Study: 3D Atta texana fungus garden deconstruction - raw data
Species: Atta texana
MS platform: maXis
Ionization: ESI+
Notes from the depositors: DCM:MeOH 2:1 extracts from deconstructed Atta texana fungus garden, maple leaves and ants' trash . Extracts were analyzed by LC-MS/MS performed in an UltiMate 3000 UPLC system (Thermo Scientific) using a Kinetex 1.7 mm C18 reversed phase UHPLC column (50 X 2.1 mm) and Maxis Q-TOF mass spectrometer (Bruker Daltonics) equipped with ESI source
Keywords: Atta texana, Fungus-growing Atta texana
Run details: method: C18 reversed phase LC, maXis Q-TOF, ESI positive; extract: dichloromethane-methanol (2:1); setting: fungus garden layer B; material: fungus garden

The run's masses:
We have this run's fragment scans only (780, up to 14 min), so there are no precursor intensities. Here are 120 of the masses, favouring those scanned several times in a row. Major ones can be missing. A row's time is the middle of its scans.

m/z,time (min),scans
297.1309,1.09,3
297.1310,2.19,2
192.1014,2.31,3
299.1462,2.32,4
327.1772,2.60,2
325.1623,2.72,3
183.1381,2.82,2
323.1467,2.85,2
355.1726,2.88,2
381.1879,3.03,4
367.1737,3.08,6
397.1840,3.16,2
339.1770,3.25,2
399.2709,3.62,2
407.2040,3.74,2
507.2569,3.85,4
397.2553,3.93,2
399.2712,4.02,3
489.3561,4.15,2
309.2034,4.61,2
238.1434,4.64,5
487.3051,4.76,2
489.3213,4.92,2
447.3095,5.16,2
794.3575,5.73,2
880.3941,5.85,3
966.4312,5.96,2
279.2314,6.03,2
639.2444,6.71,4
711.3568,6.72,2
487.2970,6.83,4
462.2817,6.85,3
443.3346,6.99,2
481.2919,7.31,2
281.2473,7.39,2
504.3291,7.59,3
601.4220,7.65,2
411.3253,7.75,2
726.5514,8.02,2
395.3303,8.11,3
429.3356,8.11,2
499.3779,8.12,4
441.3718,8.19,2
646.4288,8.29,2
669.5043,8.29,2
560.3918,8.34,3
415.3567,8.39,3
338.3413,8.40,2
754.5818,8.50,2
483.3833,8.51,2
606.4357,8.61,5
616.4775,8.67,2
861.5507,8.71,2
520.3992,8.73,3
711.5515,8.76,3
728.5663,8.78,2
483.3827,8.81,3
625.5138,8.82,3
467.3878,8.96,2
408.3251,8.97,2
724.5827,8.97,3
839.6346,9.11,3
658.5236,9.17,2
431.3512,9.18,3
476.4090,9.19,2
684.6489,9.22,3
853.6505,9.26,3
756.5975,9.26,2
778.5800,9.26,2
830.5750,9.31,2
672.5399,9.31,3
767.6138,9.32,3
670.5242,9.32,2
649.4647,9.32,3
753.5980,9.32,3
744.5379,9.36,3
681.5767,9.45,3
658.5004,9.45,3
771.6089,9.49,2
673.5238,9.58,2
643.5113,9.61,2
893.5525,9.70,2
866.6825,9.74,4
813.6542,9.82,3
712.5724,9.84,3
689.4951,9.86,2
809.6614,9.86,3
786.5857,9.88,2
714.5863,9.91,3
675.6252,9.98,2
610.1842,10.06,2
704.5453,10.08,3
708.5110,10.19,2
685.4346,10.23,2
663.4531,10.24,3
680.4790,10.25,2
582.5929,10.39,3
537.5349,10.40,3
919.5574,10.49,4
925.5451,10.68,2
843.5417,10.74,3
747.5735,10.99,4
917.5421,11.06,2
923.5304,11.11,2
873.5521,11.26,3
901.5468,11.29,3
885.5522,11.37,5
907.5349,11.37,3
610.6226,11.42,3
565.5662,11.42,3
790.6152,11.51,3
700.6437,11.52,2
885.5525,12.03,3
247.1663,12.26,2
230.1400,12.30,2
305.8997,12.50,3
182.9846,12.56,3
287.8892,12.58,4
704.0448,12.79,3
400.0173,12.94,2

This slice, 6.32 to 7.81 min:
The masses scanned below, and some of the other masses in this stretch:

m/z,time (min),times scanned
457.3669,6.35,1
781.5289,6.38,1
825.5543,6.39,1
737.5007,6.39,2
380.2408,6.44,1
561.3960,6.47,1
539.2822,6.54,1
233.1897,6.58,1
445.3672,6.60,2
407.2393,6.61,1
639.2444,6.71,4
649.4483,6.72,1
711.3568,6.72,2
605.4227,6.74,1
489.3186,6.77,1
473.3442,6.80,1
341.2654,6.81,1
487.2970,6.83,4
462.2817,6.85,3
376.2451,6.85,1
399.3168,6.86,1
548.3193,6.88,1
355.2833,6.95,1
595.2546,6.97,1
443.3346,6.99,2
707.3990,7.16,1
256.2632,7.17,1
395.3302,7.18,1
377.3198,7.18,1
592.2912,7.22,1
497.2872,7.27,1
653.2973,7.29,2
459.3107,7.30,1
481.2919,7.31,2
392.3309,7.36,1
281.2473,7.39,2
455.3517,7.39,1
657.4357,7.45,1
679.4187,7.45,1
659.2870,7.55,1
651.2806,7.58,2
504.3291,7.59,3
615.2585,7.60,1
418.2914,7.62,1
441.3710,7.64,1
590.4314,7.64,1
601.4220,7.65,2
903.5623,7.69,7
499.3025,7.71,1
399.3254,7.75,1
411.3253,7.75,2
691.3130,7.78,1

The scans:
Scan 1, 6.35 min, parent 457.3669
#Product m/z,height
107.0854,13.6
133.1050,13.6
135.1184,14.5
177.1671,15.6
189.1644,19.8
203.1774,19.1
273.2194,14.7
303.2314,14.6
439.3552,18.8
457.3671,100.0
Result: The ion is C30H49O3+.

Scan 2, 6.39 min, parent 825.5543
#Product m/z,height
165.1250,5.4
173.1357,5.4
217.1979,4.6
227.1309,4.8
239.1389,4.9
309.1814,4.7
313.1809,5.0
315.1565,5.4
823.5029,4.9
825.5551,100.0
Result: Best ion formula, uncertain: C40H82NaO15+. Another ion of the same compound would help confirm this.

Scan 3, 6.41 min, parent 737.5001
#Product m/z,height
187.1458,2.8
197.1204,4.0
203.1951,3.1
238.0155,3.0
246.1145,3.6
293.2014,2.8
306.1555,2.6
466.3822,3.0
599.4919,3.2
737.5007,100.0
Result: Best ion formula, uncertain: C36H74NaO13+. Another ion of the same compound would help confirm this.

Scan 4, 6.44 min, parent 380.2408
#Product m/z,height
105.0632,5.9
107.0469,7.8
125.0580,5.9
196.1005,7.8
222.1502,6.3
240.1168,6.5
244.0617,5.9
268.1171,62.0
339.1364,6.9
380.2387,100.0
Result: Best ion formula, uncertain: C19H35NNaO5+. This scan alone may not settle the call.

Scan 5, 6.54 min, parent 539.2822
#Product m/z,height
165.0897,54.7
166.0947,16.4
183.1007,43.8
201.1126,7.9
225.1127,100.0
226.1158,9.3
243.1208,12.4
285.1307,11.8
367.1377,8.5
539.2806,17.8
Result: Likely formula C26H44O10 ([M+Na]+, ion C26H44NaO10+). Confidence 0.94.
Annotated peaks: 183.1007: C10H15O3+ | 201.1126: C10H17O4+ | 225.1127: C12H17O4+ | 243.1208: C10H20NaO5+ | 285.1307: C12H22NaO6+ | 367.1377: C16H24NaO8+ | 539.2806: C26H44NaO10+ precursor

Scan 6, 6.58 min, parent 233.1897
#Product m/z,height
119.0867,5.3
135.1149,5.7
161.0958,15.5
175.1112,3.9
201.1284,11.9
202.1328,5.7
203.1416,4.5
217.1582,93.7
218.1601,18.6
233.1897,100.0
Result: Likely formula C16H24O ([M+H]+, ion C16H25O+). This scan alone may not settle the call. Confidence 0.80.
Annotated peaks: 161.0958: C11H13O+ (C5H12 lost) | 175.1112: C12H15O+ (C4H10 lost) | 217.1582: C15H21O+ (CH4 lost) | 233.1897: C16H25O+ precursor

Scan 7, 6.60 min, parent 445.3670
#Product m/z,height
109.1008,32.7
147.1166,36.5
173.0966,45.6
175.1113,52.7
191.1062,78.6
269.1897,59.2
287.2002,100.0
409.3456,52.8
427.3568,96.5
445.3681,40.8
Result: The ion is C29H49O3+. Confidence 1.00. Class: Steroids and steroid derivatives.
Annotated peaks: 109.1008: C8H13+ | 147.1166: C11H15+ | 173.0966: C12H13O+ | 175.1113: C12H15O+ | 191.1062: C12H15O2+ | 287.2002: C19H27O2+ | 409.3456: C29H45O+ (2 H2O lost) | 427.3568: C29H47O2+ (H2O lost) | 445.3681: C29H49O3+ precursor

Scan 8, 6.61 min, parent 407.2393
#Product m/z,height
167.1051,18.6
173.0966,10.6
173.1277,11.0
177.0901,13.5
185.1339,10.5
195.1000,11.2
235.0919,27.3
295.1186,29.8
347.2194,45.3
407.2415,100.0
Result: Best ion formula, uncertain: C21H36NaO6+.

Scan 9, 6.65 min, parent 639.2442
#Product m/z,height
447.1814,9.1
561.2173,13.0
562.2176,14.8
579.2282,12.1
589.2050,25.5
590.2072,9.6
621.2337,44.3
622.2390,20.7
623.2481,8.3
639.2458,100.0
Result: Likely formula C35H34N4O8 ([M+H]+, ion C35H35N4O8+). Confidence 0.92. Class: Tetrapyrroles and derivatives.
Annotated peaks: 562.2176: C30H32N3O8+ (C5H3N lost) | 589.2050: C34H29N4O6+ | 621.2337: C35H33N4O7+ (H2O lost) | 639.2458: C35H35N4O8+ precursor

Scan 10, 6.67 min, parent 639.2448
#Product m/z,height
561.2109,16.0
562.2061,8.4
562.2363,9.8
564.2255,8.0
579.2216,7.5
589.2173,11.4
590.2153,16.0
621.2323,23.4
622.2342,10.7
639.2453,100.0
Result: Best ion formula, uncertain: C35H35N4O8+. Confidence 0.83.
Annotated peaks: 561.2109: C33H29N4O5+ (C2H6O3 lost) | 562.2061: C29H30N4O8+• | 564.2255: C34H32N2O6+• | 579.2216: C33H31N4O6+ (C2H4O2 lost) | 590.2153: C34H30N4O6+• | 621.2323: C35H33N4O7+ (H2O lost)

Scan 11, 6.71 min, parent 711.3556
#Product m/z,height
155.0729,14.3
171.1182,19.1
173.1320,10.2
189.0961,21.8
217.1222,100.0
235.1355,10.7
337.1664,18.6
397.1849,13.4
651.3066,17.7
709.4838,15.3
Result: Formula C39H47FN8O2S ([M+H]+), rings plus double bonds: 20. No structure assigned.
Annotated peaks: 155.0729: C6H8FN4+ | 171.1182: C10H16FO+ | 173.1320: C13H17+ | 235.1355: C12H16FN4+ | 337.1664: C19H21N4O2+ | 397.1849: C22H26FN4S+ | 651.3066: C38H42FN5O2S+•

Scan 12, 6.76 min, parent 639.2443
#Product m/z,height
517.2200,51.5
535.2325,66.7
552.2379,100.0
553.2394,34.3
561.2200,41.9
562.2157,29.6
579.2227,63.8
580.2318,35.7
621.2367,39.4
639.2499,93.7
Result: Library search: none. Formula candidates: C35H35N4O8+ 0.25. Mass differences fit C2H4O2 to 579.2227.

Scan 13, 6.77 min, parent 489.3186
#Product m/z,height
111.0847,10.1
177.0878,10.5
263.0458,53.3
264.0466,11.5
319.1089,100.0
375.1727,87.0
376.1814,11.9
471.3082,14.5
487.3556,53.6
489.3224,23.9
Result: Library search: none. No formula scored well. Mass differences fit H2O to 471.3082.

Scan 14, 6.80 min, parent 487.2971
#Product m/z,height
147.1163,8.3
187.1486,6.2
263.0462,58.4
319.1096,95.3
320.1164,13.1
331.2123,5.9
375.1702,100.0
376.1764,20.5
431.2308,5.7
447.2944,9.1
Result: Likely formula C29H43O4P ([M+H]+, ion C29H44O4P+). This scan alone may not settle the call. Confidence 0.77.
Ranked candidates for C29H43O4P [M+H]+: CC(C)(C)c1cc2c(c(C(C)(C)C)c1)OP(=O)(O)Oc1c(cc(C(C)(C)C)cc1C(C)(C)C)C2: 0.16 | none of these: 0.84
Annotated peaks: 147.1163: C11H15+ | 187.1486: C14H19+ | 263.0462: C13H12O4P+ | 319.1096: C17H20O4P+ | 320.1164: C17H21O4P+• | 375.1702: C21H28O4P+

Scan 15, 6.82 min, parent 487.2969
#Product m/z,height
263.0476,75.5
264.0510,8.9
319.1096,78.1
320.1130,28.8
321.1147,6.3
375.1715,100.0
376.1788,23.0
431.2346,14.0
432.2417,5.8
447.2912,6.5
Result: [M+H]+ of C29H43O4P; best candidate, uncertain: CC(C)(C)c1cc2c(c(C(C)(C)C)c1)OP(=O)(O)Oc1c(cc(C(C)(C)C)cc1C(C)(C)C)C2. Confidence 0.56.
Ranked candidates for C29H43O4P [M+H]+: CC(C)(C)c1cc2c(c(C(C)(C)C)c1)OP(=O)(O)Oc1c(cc(C(C)(C)C)cc1C(C)(C)C)C2: 0.56 | none of these: 0.44
Annotated peaks: 319.1096: C17H20O4P+ | 375.1715: C21H28O4P+ | 376.1788: C21H29O4P+• | 431.2346: C25H36O4P+ (C4H8 lost)

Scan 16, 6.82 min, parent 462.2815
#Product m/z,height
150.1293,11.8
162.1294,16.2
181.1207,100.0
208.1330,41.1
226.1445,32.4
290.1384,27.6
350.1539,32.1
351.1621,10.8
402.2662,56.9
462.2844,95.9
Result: Best ion formula, uncertain: C24H41NNaO6+. This scan alone may not settle the call. Confidence 0.78.
Annotated peaks: 181.1207: C9H18NaO2+ | 208.1330: C12H18NO2+ | 226.1445: C12H20NO3+ | 462.2844: C24H41NNaO6+ precursor

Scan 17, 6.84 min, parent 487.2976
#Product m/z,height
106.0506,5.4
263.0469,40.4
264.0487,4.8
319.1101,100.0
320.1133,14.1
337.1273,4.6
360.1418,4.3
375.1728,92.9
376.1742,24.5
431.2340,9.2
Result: [M+H]+ of C29H43O4P; best candidate, uncertain: CC(C)(C)c1cc2c(c(C(C)(C)C)c1)OP(=O)(O)Oc1c(cc(C(C)(C)C)cc1C(C)(C)C)C2. Confidence 0.55.
Ranked candidates for C29H43O4P [M+H]+: CC(C)(C)c1cc2c(c(C(C)(C)C)c1)OP(=O)(O)Oc1c(cc(C(C)(C)C)cc1C(C)(C)C)C2: 0.55 | none of these: 0.45
Annotated peaks: 263.0469: C13H12O4P+ | 319.1101: C17H20O4P+ | 375.1728: C21H28O4P+ | 431.2340: C25H36O4P+ (C4H8 lost)

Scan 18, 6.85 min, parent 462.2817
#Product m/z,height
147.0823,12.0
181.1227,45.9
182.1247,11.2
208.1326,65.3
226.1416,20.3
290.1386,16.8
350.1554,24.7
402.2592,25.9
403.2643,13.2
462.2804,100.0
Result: Best ion formula, uncertain: C24H41NNaO6+. Confidence 0.60.
Annotated peaks: 181.1227: C11H17O2+ | 208.1326: C12H18NO2+ | 226.1416: C10H21NNaO3+ | 350.1554: C16H25NNaO6+ | 402.2592: C22H37NNaO4+ (C2H4O2 lost) | 462.2804: C24H41NNaO6+ precursor

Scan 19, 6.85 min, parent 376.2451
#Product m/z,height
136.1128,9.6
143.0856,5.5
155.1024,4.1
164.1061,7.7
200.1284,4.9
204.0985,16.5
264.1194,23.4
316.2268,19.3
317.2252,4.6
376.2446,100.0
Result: Best ion formula, uncertain: C20H35NNaO4+. Confidence 0.80.
Annotated peaks: 136.1128: C9H14N+ | 143.0856: C11H11+ | 164.1061: C10H14NO+ | 200.1284: C10H18NO3+ | 204.0985: C10H15NNaO2+ | 264.1194: C12H19NNaO4+ | 316.2268: C20H30NO2+ | 376.2446: C20H35NNaO4+ precursor

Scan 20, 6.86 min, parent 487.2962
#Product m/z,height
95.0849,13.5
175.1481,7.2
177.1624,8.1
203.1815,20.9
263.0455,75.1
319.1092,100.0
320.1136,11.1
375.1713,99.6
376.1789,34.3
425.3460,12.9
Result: Likely formula C29H43O4P ([M+H]+, ion C29H44O4P+). This scan alone may not settle the call. Confidence 0.77.
Ranked candidates for C29H43O4P [M+H]+: CC(C)(C)c1cc2c(c(C(C)(C)C)c1)OP(=O)(O)Oc1c(cc(C(C)(C)C)cc1C(C)(C)C)C2: 0.16 | none of these: 0.84
Annotated peaks: 95.0849: C7H11+ | 175.1481: C13H19+ | 263.0455: C13H12O4P+ | 319.1092: C17H20O4P+ | 375.1713: C21H28O4P+ | 376.1789: C21H29O4P+•

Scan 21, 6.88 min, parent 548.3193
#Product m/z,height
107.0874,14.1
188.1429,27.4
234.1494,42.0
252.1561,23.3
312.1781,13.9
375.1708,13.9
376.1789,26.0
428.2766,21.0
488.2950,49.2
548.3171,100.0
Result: The ion is C28H47NNaO8+. This scan alone may not settle the call.

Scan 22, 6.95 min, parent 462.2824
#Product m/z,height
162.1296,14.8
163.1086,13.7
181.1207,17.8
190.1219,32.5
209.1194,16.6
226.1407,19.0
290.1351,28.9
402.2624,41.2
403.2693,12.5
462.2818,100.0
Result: Likely formula C24H41NO6 ([M+Na]+, ion C24H41NNaO6+). Confidence 0.77.
Annotated peaks: 163.1086: C9H16NaO+ | 181.1207: C9H18NaO2+ | 190.1219: C12H16NO+ | 209.1194: C15H15N+• | 226.1407: C10H21NNaO3+ | 290.1351: C14H21NNaO4+ | 462.2818: C24H41NNaO6+ precursor

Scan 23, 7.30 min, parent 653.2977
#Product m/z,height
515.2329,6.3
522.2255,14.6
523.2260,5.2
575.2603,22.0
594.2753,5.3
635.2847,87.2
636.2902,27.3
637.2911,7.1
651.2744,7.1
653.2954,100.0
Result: Best ion formula, uncertain: C37H41N4O7+. Confidence 0.59. Class: Tetrapyrroles and derivatives.
Ranked candidates for C37H40N4O7 [M+H]+: Haplophytine, COc1c(C23CCN(C)C4(CCC(=O)N4c4c(O)cccc42)C3=O)cc2c(c1OC)N(C)C1C=CC34CCCN5CCC21C53OC(=O)C4: 0.21 | none of these: 0.79
Annotated peaks: 515.2329: C34H31N2O3+ | 575.2603: C32H37N3O7+• | 635.2847: C37H39N4O6+ (H2O lost) | 653.2954: C37H41N4O7+ precursor

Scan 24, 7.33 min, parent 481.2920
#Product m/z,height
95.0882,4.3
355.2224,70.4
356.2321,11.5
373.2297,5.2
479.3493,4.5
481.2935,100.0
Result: Likely formula C28H42O5 ([M+Na]+, ion C28H42NaO5+). This scan alone may not settle the call. Confidence 0.78.
Ranked candidates for C28H42O5 [M+Na]+: Chaxine B, CC(C)C(C)C=CC(C)C1CCC2C(=CC(=O)OC3(C)CCC(O)CC3=O)C(=O)CCC21C: 0.30 | CC(C)C(C)C=CC(C)C1CCC2C(=CC(=O)OC3CCC(C)(O)C(=O)C3)C(=O)CCC21C: 0.03 | none of these: 0.67
Annotated peaks: 355.2224: C21H32NaO3+ | 356.2321: C21H33NaO3+• | 481.2935: C28H42NaO5+ precursor

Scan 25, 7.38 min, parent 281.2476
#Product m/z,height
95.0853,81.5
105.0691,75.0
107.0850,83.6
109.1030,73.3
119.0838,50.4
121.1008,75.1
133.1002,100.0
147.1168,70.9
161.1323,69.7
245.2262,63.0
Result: The ion is C18H33O2+. This scan alone may not settle the call. Confidence 0.98.
Annotated peaks: 95.0853: C7H11+ | 105.0691: C8H9+ | 107.0850: C8H11+ | 121.1008: C9H13+ | 133.1002: C10H13+ | 147.1168: C11H15+ | 245.2262: C18H29+ (2 H2O lost)

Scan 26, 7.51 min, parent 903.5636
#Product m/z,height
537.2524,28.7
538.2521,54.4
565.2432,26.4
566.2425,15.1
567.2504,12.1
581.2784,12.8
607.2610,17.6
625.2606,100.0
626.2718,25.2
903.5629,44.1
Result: Likely formula C55H74N4O7 ([M+H]+, ion C55H75N4O7+). This scan alone may not settle the call. Confidence 0.73.
Ranked candidates for C55H74N4O7 [M+H]+: C=Cc1c(C)c2cc3nc(c4c5nc(cc6[nH]c(cc1[nH]2)c(C)c6CC)C(C)=C5C(=O)OC4(O)C(=O)OC)C(CCC(=O)OCC=C(C)CCCC(C)CCCC(C)CCCC(C)C)C3C: 0.38 | none of these: 0.62
Annotated peaks: 537.2524: C34H35NO5+• | 538.2521: C29H36N3O7+ | 565.2432: C33H33N4O5+ | 566.2425: C34H34N2O6+• | 567.2504: C34H35N2O6+ | 581.2784: C36H39NO6+• | 626.2718: C35H38N4O7+• | 903.5629: C55H75N4O7+ precursor

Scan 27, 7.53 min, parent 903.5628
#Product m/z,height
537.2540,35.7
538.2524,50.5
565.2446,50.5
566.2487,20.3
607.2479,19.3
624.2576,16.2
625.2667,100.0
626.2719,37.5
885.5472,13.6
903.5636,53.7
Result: Likely formula C55H74N4O7 ([M+H]+, ion C55H75N4O7+). Confidence 0.73. Class: Tetrapyrroles and derivatives. This scan alone may not settle the call.
Ranked candidates for C55H74N4O7 [M+H]+: C=Cc1c(C)c2cc3nc(c4c5nc(cc6[nH]c(cc1[nH]2)c(C)c6CC)C(C)=C5C(=O)OC4(O)C(=O)OC)C(CCC(=O)OCC=C(C)CCCC(C)CCCC(C)CCCC(C)C)C3C: 0.38 | none of these: 0.62
Annotated peaks: 538.2524: C29H36N3O7+ | 565.2446: C33H33N4O5+ | 624.2576: C35H36N4O7+• | 625.2667: C35H37N4O7+ | 885.5472: C55H73N4O6+ (H2O lost) | 903.5636: C55H75N4O7+ precursor

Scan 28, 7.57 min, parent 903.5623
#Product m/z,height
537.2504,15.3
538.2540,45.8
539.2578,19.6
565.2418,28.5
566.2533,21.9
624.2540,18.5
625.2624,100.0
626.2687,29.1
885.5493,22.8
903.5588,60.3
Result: Likely formula C55H74N4O7 ([M+H]+, ion C55H75N4O7+). Confidence 0.73. Class: Tetrapyrroles and derivatives. This scan alone may not settle the call.
Ranked candidates for C55H74N4O7 [M+H]+: C=Cc1c(C)c2cc3nc(c4c5nc(cc6[nH]c(cc1[nH]2)c(C)c6CC)C(C)=C5C(=O)OC4(O)C(=O)OC)C(CCC(=O)OCC=C(C)CCCC(C)CCCC(C)CCCC(C)C)C3C: 0.38 | none of these: 0.62
Annotated peaks: 537.2504: C32H33N4O4+ | 538.2540: C29H36N3O7+ | 565.2418: C33H33N4O5+ | 566.2533: C35H36NO6+ | 624.2540: C35H36N4O7+• | 625.2624: C35H37N4O7+ | 885.5493: C55H73N4O6+ (H2O lost) | 903.5588: C55H75N4O7+ precursor

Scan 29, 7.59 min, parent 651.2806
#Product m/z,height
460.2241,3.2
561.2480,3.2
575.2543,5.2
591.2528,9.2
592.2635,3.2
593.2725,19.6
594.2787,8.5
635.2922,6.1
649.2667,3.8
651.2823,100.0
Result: Best ion formula, uncertain: C37H39N4O7+. Confidence 0.60.
Annotated peaks: 561.2480: C34H33N4O4+ (C3H6O3 lost) | 575.2543: C36H35N2O5+ (CH4N2O2 lost) | 593.2725: C35H37N4O5+ (C2H2O2 lost) | 651.2823: C37H39N4O7+ precursor

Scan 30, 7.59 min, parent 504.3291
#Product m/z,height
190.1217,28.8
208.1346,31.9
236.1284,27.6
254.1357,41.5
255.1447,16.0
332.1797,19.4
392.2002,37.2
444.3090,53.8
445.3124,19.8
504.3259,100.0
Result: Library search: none. No formula scored well. Mass differences fit C2H4O2 to 444.3090.

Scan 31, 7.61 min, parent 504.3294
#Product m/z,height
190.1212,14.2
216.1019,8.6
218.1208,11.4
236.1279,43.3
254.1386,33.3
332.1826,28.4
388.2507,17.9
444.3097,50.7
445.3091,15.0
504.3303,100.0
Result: Best ion formula, uncertain: C27H47NNaO6+. Confidence 0.61.
Annotated peaks: 216.1019: C13H14NO2+ | 236.1279: C13H18NO3+ | 254.1386: C13H20NO4+ | 332.1826: C17H27NNaO4+ | 504.3303: C27H47NNaO6+ precursor

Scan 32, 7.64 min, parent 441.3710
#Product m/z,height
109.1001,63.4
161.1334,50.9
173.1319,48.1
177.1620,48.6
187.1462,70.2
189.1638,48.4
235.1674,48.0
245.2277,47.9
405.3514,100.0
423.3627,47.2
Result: Likely formula C30H48O2 ([M+H]+, ion C30H49O2+). Confidence 0.95. Class: Prenol lipids.
Annotated peaks: 109.1001: C8H13+ | 173.1319: C13H17+ | 189.1638: C14H21+ | 405.3514: C30H45+ (2 H2O lost) | 423.3627: C30H47O+ (H2O lost)

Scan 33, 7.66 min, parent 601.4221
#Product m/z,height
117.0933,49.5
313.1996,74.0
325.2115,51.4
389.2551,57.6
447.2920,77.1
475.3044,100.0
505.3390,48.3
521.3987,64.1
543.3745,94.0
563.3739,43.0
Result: Best ion formula, uncertain: C40H57O4+. This scan alone may not settle the call. Some main peaks are unassigned, so the spectrum may be mixed.

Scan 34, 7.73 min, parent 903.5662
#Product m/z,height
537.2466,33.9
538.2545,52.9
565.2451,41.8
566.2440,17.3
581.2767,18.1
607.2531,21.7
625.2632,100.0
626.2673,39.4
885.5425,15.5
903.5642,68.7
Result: Best ion formula, uncertain: C55H75N4O7+. This scan alone may not settle the call. Confidence 0.74.
Ranked candidates for C55H74N4O7 [M+H]+: C=Cc1c(C)c2cc3nc(c4c5nc(cc6[nH]c(cc1[nH]2)c(C)c6CC)C(C)=C5C(=O)OC4(O)C(=O)OC)C(CCC(=O)OCC=C(C)CCCC(C)CCCC(C)CCCC(C)C)C3C: 0.08 | C=Cc1c(C)c2cc3nc(c4c5nc(cc6[nH]c(cc1[nH]2)c(C)c6CC)C(C)=C5C1(O)OOC41C(=O)OC)C(CCC(=O)OCC=C(C)CCCC(C)CCCC(C)CCCC(C)C)C3C: 0.05 | none of these: 0.87
Annotated peaks: 538.2545: C29H36N3O7+ | 565.2451: C33H33N4O5+ | 581.2767: C34H37N4O5+ | 607.2531: C35H35N4O6+ | 625.2632: C35H37N4O7+ | 903.5642: C55H75N4O7+ precursor

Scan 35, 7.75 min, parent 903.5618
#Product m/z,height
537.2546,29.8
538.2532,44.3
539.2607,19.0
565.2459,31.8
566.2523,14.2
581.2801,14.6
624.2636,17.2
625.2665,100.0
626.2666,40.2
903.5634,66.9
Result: Best ion formula, uncertain: C55H75N4O7+. This scan alone may not settle the call. Confidence 0.79.
Ranked candidates for C55H74N4O7 [M+H]+: C=Cc1c(C)c2cc3nc(c4c5nc(cc6[nH]c(cc1[nH]2)c(C)c6CC)C(C)=C5C(=O)OC4(O)C(=O)OC)C(CCC(=O)OCC=C(C)CCCC(C)CCCC(C)CCCC(C)C)C3C: 0.10 | C=Cc1c(C)c2cc3nc(c4c5nc(cc6[nH]c(cc1[nH]2)c(C)c6CC)C(C)=C5C1(O)OOC41C(=O)OC)C(CCC(=O)OCC=C(C)CCCC(C)CCCC(C)CCCC(C)C)C3C: 0.05 | none of these: 0.85
Annotated peaks: 538.2532: C29H36N3O7+ | 539.2607: C29H37N3O7+• | 565.2459: C33H33N4O5+ | 625.2665: C35H37N4O7+ | 903.5634: C55H75N4O7+ precursor

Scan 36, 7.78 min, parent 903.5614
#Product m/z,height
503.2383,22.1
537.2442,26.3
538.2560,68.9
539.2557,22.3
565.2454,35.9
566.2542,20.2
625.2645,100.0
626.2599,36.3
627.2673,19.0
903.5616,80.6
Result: Best ion formula, uncertain: C55H75N4O7+. This scan alone may not settle the call. Confidence 0.79.
Ranked candidates for C55H74N4O7 [M+H]+: C=Cc1c(C)c2cc3nc(c4c5nc(cc6[nH]c(cc1[nH]2)c(C)c6CC)C(C)=C5C(=O)OC4(O)C(=O)OC)C(CCC(=O)OCC=C(C)CCCC(C)CCCC(C)CCCC(C)C)C3C: 0.10 | C=Cc1c(C)c2cc3nc(c4c5nc(cc6[nH]c(cc1[nH]2)c(C)c6CC)C(C)=C5C1(O)OOC41C(=O)OC)C(CCC(=O)OCC=C(C)CCCC(C)CCCC(C)CCCC(C)C)C3C: 0.05 | none of these: 0.85
Annotated peaks: 537.2442: C29H35N3O7+• | 565.2454: C33H33N4O5+ | 566.2542: C35H36NO6+ | 625.2645: C35H37N4O7+ | 903.5616: C55H75N4O7+ precursor

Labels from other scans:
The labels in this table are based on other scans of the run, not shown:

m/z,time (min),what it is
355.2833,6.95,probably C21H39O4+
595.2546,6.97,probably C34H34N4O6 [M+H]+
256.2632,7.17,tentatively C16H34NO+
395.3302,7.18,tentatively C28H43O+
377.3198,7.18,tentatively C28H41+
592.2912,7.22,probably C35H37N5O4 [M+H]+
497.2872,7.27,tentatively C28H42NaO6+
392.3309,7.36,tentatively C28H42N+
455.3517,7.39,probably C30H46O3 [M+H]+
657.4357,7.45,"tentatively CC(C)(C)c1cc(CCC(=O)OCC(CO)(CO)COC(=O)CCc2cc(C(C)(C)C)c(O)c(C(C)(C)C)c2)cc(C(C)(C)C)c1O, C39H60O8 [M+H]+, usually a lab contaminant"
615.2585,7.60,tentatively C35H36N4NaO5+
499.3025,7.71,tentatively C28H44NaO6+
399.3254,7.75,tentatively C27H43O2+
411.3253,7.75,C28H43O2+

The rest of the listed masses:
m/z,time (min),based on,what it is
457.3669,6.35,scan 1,probably C30H49O3+
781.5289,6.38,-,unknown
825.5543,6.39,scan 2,tentatively C40H82NaO15+
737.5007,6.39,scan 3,tentatively C36H74NaO13+
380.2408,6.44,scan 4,tentatively C19H35NNaO5+
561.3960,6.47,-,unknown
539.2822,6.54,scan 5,probably C26H44O10 [M+Na]+
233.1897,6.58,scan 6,probably C16H24O [M+H]+
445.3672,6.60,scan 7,C29H49O3+
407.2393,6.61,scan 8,tentatively C21H36NaO6+
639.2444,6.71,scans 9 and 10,probably C35H34N4O8 [M+H]+
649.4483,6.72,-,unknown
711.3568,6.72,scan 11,probably C39H47FN8O2S [M+H]+
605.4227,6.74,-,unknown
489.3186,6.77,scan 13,unknown
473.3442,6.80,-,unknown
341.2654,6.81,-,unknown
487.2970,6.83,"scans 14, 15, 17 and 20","tentatively CC(C)(C)c1cc2c(c(C(C)(C)C)c1)OP(=O)(O)Oc1c(cc(C(C)(C)C)cc1C(C)(C)C)C2, C29H43O4P [M+H]+, usually a lab contaminant"
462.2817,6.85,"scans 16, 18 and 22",probably C24H41NO6 [M+Na]+
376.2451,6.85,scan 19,tentatively C20H35NNaO4+
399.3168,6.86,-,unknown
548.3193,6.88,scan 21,probably C28H47NNaO8+
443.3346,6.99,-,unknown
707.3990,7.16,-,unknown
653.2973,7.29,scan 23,tentatively C37H41N4O7+
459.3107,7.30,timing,probably [M+H]+ of the molecule that gives 481.2919 (C28H42O5)
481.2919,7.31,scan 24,probably C28H42O5 [M+Na]+
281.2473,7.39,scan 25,probably C18H33O2+
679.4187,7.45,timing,"probably [M+Na]+ of the molecule that gives 657.4357 (C39H60O8), usually a lab contaminant"
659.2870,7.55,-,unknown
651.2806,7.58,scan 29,tentatively C37H39N4O7+
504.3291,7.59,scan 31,tentatively C27H47NNaO6+
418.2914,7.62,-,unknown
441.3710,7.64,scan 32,probably C30H48O2 [M+H]+
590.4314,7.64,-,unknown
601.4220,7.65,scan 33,tentatively C40H57O4+ (the spectrum may be mixed)
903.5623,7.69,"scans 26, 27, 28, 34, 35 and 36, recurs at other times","probably C55H74N4O7 [M+H]+ (perhaps background, or a peak's tail)"
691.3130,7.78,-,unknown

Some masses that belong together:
- At 7.31 min, 2 masses probably come from one molecule, C28H42O5: 481.2919 [M+Na]+ and 459.3107 [M+H]+.
- At 7.45 min, 2 masses probably come from one molecule, tentatively CC(C)(C)c1cc(CCC(=O)OCC(CO)(CO)COC(=O)CCc2cc(C(C)(C)C)c(O)c(C(C)(C)C)c2)cc(C(C)(C)C)c1O (C39H60O8), usually a lab contaminant: 657.4357 [M+H]+ and 679.4187 [M+Na]+.